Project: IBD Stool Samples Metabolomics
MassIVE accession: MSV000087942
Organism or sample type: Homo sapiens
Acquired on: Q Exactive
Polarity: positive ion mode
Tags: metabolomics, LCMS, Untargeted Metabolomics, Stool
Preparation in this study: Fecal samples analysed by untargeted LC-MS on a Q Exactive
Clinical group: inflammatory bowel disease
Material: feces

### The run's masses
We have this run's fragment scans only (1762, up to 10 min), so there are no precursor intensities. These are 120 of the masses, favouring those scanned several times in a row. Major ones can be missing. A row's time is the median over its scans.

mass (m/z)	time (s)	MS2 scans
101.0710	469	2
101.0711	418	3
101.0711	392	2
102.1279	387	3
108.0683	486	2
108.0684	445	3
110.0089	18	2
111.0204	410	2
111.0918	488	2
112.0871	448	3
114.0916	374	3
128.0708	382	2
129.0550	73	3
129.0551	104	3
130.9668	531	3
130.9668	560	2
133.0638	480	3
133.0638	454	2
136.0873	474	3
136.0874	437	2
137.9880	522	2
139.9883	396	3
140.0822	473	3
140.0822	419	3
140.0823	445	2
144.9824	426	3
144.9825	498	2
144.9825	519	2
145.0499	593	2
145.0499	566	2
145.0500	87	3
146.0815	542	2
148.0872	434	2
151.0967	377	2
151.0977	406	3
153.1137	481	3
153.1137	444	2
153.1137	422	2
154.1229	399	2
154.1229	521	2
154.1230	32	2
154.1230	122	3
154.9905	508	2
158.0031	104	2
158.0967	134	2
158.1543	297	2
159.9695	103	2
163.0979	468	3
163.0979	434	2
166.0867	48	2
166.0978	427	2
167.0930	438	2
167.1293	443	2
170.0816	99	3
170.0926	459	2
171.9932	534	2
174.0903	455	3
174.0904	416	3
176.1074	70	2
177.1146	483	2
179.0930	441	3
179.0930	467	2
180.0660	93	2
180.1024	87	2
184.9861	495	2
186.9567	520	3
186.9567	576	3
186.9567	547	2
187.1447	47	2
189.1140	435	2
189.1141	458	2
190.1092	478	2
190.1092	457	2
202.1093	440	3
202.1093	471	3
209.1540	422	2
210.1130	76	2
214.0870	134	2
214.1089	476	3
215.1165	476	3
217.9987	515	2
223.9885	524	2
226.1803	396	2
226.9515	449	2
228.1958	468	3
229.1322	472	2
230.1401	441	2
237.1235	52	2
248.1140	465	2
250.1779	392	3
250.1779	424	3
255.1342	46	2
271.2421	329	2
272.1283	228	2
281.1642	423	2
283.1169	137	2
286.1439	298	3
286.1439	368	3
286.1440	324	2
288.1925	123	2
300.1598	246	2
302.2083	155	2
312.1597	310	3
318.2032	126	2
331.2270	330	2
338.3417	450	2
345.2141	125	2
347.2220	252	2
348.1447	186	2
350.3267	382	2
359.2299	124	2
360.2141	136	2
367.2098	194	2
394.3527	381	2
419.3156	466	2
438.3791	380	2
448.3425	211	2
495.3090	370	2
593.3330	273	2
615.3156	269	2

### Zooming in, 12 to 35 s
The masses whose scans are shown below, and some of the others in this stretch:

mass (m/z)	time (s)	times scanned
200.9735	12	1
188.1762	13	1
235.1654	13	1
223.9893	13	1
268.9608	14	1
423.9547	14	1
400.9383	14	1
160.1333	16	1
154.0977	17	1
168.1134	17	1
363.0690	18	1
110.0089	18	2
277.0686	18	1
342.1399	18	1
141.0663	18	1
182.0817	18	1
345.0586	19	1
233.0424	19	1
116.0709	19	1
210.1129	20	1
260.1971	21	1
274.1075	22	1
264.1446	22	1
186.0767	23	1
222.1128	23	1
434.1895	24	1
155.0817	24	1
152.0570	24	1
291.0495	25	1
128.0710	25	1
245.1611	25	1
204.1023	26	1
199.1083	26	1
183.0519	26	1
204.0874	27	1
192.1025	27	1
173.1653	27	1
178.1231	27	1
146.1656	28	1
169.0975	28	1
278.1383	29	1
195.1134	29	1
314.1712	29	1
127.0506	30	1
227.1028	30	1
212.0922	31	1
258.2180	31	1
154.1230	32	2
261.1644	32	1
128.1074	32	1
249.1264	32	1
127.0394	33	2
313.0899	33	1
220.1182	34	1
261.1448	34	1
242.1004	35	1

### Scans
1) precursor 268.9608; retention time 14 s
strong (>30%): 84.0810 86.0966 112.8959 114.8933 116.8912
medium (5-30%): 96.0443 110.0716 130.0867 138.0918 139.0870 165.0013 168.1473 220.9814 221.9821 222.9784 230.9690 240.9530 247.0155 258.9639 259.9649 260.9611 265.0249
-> Unknown.

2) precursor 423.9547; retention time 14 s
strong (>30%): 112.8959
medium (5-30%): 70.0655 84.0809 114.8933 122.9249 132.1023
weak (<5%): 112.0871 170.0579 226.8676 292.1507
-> Likely inorganic or metal-containing ion. Confidence 0.80.

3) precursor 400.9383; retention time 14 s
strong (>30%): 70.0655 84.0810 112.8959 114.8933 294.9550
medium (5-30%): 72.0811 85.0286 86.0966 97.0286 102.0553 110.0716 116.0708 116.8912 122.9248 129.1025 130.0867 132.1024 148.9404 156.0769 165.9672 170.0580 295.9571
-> Small ions: 156.0769 C6H10N3O2+, 132.1024 C6H14NO2+, 110.0716 C5H8N3+, 84.0810 C5H10N+, 70.0655 C4H8N+. Possible markers: 110.0716 (histidine immonium), 84.0810 (lysine or pipecolate immonium), 70.0655 (proline immonium).

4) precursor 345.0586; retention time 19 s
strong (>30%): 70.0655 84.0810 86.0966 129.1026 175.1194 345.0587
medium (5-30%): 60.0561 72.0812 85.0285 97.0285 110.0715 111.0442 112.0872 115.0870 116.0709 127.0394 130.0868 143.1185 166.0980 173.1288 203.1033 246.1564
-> Small ions: 129.1026 C6H13N2O+, 116.0709 C5H10NO2+, 86.0966 C5H12N+, 84.0810 C5H10N+, 70.0655 C4H8N+. Possible markers: 86.0966 (leucine or isoleucine immonium), 84.0810 (lysine or pipecolate immonium), 70.0655 (proline immonium).

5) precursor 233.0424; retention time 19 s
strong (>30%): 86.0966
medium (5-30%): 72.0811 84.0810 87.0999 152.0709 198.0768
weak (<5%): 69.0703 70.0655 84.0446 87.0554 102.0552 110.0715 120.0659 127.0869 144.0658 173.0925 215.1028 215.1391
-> Small ions: 84.0810 C5H10N+, 72.0811 C4H10N+.

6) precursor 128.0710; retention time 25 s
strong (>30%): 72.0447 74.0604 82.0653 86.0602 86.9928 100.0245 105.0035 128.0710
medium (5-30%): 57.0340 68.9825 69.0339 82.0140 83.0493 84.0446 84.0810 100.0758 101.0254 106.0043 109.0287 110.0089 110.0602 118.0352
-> Losses from the precursor: C2H2O to 86.0602, CO2 to 84.0810, CH3NO to 83.0493, CH2O2 to 82.0653. Peaks explained: 86.0602 C4H8NO+, 82.0653 C5H8N+, 74.0604 C3H8NO+, 72.0447 C3H6NO+. Composition C6H10NO2+; not identified further.

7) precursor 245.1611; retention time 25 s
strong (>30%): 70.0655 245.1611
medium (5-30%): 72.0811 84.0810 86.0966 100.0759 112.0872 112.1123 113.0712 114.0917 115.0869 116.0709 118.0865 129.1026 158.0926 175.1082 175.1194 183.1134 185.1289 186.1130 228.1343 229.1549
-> Losses from the precursor: NH3 to 228.1343. Fragment formulas: 228.1343 C10H18N3O3+, 158.0926 C6H12N3O2+, 70.0655 C4H8N+. Tentatively C4:0 N-Acyl Arginine, CCCC(=O)NC(CCCNC(=N)N)C(=O)O or a related isomer (C10H20N4O3, [M+H]+). The candidate was generated in silico. Confidence 0.75.

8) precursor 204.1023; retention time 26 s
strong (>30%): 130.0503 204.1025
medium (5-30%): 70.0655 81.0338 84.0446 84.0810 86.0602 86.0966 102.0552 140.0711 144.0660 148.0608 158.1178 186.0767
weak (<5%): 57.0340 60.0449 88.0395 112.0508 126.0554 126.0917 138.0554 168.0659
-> Tentative composition C12H14NO2+. This scan alone may not settle the call.

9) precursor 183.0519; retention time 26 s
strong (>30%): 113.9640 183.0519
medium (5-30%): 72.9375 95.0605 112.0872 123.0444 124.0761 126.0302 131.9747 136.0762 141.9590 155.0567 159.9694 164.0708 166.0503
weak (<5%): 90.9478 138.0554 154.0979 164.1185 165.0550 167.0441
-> Losses from the precursor: CO to 155.0567. Peaks explained: 155.0567 C5H7N4O2+, 126.0302 C4H4N3O2+, 95.0605 C5H7N2+. Tentative composition C6H7N4O3+. Much of the strong signal is not assigned to this ion.

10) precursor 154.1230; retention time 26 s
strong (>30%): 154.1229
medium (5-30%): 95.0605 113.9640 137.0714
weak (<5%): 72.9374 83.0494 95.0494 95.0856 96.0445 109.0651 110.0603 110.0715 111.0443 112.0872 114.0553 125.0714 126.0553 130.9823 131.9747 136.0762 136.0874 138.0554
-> Losses from the precursor: C2H7N to 109.0651, C3H9N to 95.0494. Fragments: 110.0603 C6H8NO+, 109.0651 C7H9O+, 96.0445 C5H6NO+, 95.0856 C7H11+, 95.0494 C6H7O+, 83.0494 C5H7O+. Tentative composition C9H16NO+.

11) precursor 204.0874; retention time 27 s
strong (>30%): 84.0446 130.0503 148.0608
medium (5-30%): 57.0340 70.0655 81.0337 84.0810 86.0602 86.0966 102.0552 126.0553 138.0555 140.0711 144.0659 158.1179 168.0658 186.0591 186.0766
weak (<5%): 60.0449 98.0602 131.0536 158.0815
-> Losses from the precursor: C2H4O2 to 144.0659, CH2O2 + H2O to 140.0711. Assigned ions: 130.0503 C5H8NO3+, 84.0446 C4H6NO+. Tentatively 2-(propanoylamino)pentanedioic acid, CCC(=O)NC(CCC(=O)O)C(=O)O or a related isomer (C8H13NO5, [M+H]+). Confidence 0.58.
Possible structures for C8H13NO5 [M+H]+ (probability):
0.41 2-(propanoylamino)pentanedioic acid, CCC(=O)NC(CCC(=O)O)C(=O)O
0.59 other

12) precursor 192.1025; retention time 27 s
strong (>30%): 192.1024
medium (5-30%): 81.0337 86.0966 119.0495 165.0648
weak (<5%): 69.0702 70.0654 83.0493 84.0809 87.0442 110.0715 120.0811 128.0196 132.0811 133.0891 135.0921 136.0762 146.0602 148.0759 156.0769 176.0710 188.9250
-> Losses from the precursor: C2H6O to 146.0602, C2H4O2 to 132.0811. Peaks explained: 148.0759 C9H10NO+, 119.0495 C8H7O+, 81.0337 C5H5O+, 70.0654 C4H8N+. Tentative composition C11H14NO2+. Confidence 0.81.

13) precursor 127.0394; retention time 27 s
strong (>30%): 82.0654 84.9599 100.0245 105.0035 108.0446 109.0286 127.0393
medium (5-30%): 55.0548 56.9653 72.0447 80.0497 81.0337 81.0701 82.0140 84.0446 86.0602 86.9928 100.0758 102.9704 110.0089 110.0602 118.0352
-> Losses from the precursor: H2O to 109.0286, CH2O2 to 81.0337. Composition C6H7O3+; not identified further. This scan alone may not settle the call. Much of the strong signal is not assigned to this ion.

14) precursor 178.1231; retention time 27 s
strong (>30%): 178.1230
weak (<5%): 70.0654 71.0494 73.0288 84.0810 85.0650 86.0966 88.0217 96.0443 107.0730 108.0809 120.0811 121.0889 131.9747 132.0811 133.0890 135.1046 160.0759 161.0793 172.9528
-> Losses from the precursor: C2H6O to 132.0811. Assigned ions: 120.0811 C8H10N+, 108.0809 C7H10N+, 96.0443 C5H6NO+, 86.0966 C5H12N+, 85.0650 C5H9O+, 84.0810 C5H10N+. Tentative composition C11H16NO+. Confidence 0.83.

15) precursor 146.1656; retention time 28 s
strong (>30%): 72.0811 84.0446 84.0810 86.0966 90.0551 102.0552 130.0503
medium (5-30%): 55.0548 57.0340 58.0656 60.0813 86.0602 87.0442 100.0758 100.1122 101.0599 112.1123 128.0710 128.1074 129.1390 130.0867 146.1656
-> Losses from the precursor: NH3 to 129.1390. Fragment formulas: 129.1390 C7H17N2+, 100.1122 C6H14N+, 86.0966 C5H12N+, 72.0811 C4H10N+. Likely spermidine, NCCCCNCCCN (C7H19N3, [M+H]+). Much of the strong signal is not assigned to this ion.

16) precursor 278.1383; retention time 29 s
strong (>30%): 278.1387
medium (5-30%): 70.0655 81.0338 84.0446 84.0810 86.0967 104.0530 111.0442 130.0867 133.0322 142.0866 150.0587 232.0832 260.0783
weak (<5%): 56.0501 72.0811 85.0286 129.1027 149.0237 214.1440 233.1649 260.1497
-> Tentative composition C15H20NO4+. This scan alone may not settle the call. Confidence 0.72.

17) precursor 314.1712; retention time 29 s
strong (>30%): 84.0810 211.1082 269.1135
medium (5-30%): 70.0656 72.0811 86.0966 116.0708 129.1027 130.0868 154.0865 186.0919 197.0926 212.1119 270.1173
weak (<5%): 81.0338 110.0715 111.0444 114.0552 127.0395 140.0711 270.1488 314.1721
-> Losses from the precursor: C2H7N to 269.1135. Peaks explained: 269.1135 C12H17N2O5+, 211.1082 C10H15N2O3+. Tentative composition C14H24N3O5+. Confidence 0.66.

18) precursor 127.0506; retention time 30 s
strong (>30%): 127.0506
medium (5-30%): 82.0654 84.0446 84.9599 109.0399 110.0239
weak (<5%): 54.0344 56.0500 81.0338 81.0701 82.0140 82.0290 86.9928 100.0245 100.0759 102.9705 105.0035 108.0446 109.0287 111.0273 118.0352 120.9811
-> Losses from the precursor: NH3 to 110.0239, H2O to 109.0399, HNCO to 84.0446. Fragments: 110.0239 C5H4NO2+, 84.0446 C4H6NO+. Likely Thymine, Cc1cnc(O)nc1O (C5H6N2O2, [M+H]+). Confidence 0.86. Class: Diazines.
Possible structures for C5H6N2O2 [M+H]+ (probability):
0.86 Thymine, Cc1cnc(O)nc1O
0.14 other

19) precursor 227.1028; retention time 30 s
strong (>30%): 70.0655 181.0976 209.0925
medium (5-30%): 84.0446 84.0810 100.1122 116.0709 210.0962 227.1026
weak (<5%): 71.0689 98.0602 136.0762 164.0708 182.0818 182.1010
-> Losses from the precursor: H2O to 209.0925, CH2O2 to 181.0976. Fragment formulas: 209.0925 C10H13N2O3+, 70.0655 C4H8N+. Likely Cyclo(Pro-Glu), O=C(O)CCC1NC(=O)C2CCCN2C1=O or a close isomer (C10H14N2O4, [M+H]+). Confidence 0.73. Class: Carboxylic acids and derivatives.

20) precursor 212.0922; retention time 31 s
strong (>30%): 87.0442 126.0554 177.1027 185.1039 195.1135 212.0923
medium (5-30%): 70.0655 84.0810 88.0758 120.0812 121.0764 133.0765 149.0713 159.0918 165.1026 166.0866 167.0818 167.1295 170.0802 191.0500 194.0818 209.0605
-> Fragments: 126.0554 C6H8NO2+, 87.0442 C4H7O2+, 70.0655 C4H8N+. Tentative composition C10H14NO4+. Much of the strong signal is not assigned to this ion.

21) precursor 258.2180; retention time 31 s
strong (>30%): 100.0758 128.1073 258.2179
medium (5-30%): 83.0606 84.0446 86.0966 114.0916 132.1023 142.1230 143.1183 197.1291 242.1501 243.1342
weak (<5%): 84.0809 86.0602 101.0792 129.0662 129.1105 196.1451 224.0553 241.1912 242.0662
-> Assigned ions: 128.1073 C7H14NO+, 100.0758 C5H10NO+. Ion C13H28N3O2+, likely [M+H]+ of C13H27N3O2; structure open. Confidence 0.89.
Possible structures for C13H27N3O2 [M+H]+ (probability):
0.12 CCCC(=O)NCCCCNCCCNC(C)=O (in silico)
0.05 CCCC(=O)NCCCNCCCCNC(C)=O (in silico)
0.83 other

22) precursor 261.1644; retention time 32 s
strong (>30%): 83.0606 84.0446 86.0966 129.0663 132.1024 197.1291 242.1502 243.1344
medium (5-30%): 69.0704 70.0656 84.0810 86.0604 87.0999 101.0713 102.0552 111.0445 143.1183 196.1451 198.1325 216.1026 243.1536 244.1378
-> Ion C11H22N3O4+, likely [M+H]+ of C11H21N3O4; structure open. The selected precursor is its M+1 isotope peak. Confidence 0.76.

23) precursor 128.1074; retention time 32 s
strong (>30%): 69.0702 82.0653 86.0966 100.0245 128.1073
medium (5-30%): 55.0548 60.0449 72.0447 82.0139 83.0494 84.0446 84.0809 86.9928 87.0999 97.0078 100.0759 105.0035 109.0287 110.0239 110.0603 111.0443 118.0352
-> Losses from the precursor: C2H2O to 86.0966, C2H6O to 82.0653, C4H8 to 72.0447, C5H8 to 60.0449. Assigned product ions: 86.0966 C5H12N+, 82.0653 C5H8N+, 72.0447 C3H6NO+, 69.0702 C5H9+. Tentative composition C7H14NO+. Confidence 0.78.

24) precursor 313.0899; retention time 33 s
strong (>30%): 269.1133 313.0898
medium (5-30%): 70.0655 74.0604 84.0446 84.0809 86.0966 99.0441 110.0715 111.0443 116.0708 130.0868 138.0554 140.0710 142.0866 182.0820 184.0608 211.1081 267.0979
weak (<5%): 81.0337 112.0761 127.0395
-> Small ions: 142.0866 C7H12NO2+, 138.0554 C7H8NO2+, 86.0966 C5H12N+, 84.0809 C5H10N+, 70.0655 C4H8N+. Possible markers: 86.0966 (leucine or isoleucine immonium), 84.0809 (lysine or pipecolate immonium), 70.0655 (proline immonium).

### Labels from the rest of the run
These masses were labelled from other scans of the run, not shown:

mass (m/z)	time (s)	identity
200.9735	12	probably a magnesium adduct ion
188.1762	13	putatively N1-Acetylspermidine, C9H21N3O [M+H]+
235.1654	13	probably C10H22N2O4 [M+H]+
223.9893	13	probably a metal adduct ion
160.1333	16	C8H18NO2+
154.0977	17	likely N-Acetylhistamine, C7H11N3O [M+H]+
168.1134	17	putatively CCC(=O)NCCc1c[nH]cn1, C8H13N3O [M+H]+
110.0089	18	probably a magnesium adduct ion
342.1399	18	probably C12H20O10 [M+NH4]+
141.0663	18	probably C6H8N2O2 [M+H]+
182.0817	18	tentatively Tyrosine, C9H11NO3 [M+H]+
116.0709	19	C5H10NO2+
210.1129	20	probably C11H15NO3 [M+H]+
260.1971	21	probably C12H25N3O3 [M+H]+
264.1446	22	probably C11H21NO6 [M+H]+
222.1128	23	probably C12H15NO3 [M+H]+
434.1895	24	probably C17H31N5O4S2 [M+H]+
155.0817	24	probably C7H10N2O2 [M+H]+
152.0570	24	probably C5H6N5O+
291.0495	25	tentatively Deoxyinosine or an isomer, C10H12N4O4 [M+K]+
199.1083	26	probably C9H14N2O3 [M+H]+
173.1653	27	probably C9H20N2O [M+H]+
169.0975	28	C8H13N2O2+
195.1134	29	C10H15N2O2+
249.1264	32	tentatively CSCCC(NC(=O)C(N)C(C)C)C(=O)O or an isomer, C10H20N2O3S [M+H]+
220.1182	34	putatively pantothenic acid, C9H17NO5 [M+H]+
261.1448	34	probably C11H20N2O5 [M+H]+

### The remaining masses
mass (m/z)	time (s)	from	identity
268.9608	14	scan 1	no label
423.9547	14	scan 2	probably an inorganic or metal-containing ion
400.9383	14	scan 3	no label
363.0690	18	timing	probably [M+K]+ of the molecule that gives 342.1399 (C12H20O10)
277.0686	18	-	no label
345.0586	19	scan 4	no label
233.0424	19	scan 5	no label
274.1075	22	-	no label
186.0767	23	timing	probably [M+H-H2O]+ of the molecule that gives 204.0874 (tentatively 2-(propanoylamino)pentanedioic acid or an isomer)
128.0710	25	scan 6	probably C6H10NO2+
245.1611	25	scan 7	tentatively C4:0 N-Acyl Arginine or an isomer, C10H20N4O3 [M+H]+
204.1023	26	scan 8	tentatively C12H14NO2+
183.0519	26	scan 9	tentatively C6H7N4O3+ (the spectrum may be mixed)
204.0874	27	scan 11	tentatively 2-(propanoylamino)pentanedioic acid or an isomer, C8H13NO5 [M+H]+
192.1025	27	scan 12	tentatively C11H14NO2+
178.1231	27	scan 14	tentatively C11H16NO+
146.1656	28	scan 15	likely spermidine, C7H19N3 [M+H]+ (the spectrum may be mixed)
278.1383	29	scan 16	tentatively C15H20NO4+
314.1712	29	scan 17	tentatively C14H24N3O5+
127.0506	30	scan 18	likely Thymine, C5H6N2O2 [M+H]+
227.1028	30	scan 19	likely Cyclo(Pro-Glu) or an isomer, C10H14N2O4 [M+H]+
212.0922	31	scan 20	tentatively C10H14NO4+ (the spectrum may be mixed)
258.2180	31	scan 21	probably C13H27N3O2 [M+H]+
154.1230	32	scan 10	tentatively C9H16NO+
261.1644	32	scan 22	perhaps an isotope peak of C11H22N3O4+
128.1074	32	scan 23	tentatively C7H14NO+
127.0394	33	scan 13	probably C6H7O3+ (the spectrum may be mixed)
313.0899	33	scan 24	no label
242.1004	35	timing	probably [M+Na]+ of the molecule that gives 220.1182 (putatively pantothenic acid)

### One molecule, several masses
- At 18 s, 2 masses probably come from one molecule, C12H20O10: 342.1399 [M+NH4]+ and 363.0690 [M+K]+.
- At 27 s, 2 masses probably come from one molecule, tentatively 2-(propanoylamino)pentanedioic acid or an isomer (C8H13NO5): 204.0874 [M+H]+ and 186.0767 [M+H-H2O]+.
- At 34 s, 2 masses probably come from one molecule, putatively pantothenic acid (C9H17NO5): 220.1182 [M+H]+ and 242.1004 [M+Na]+.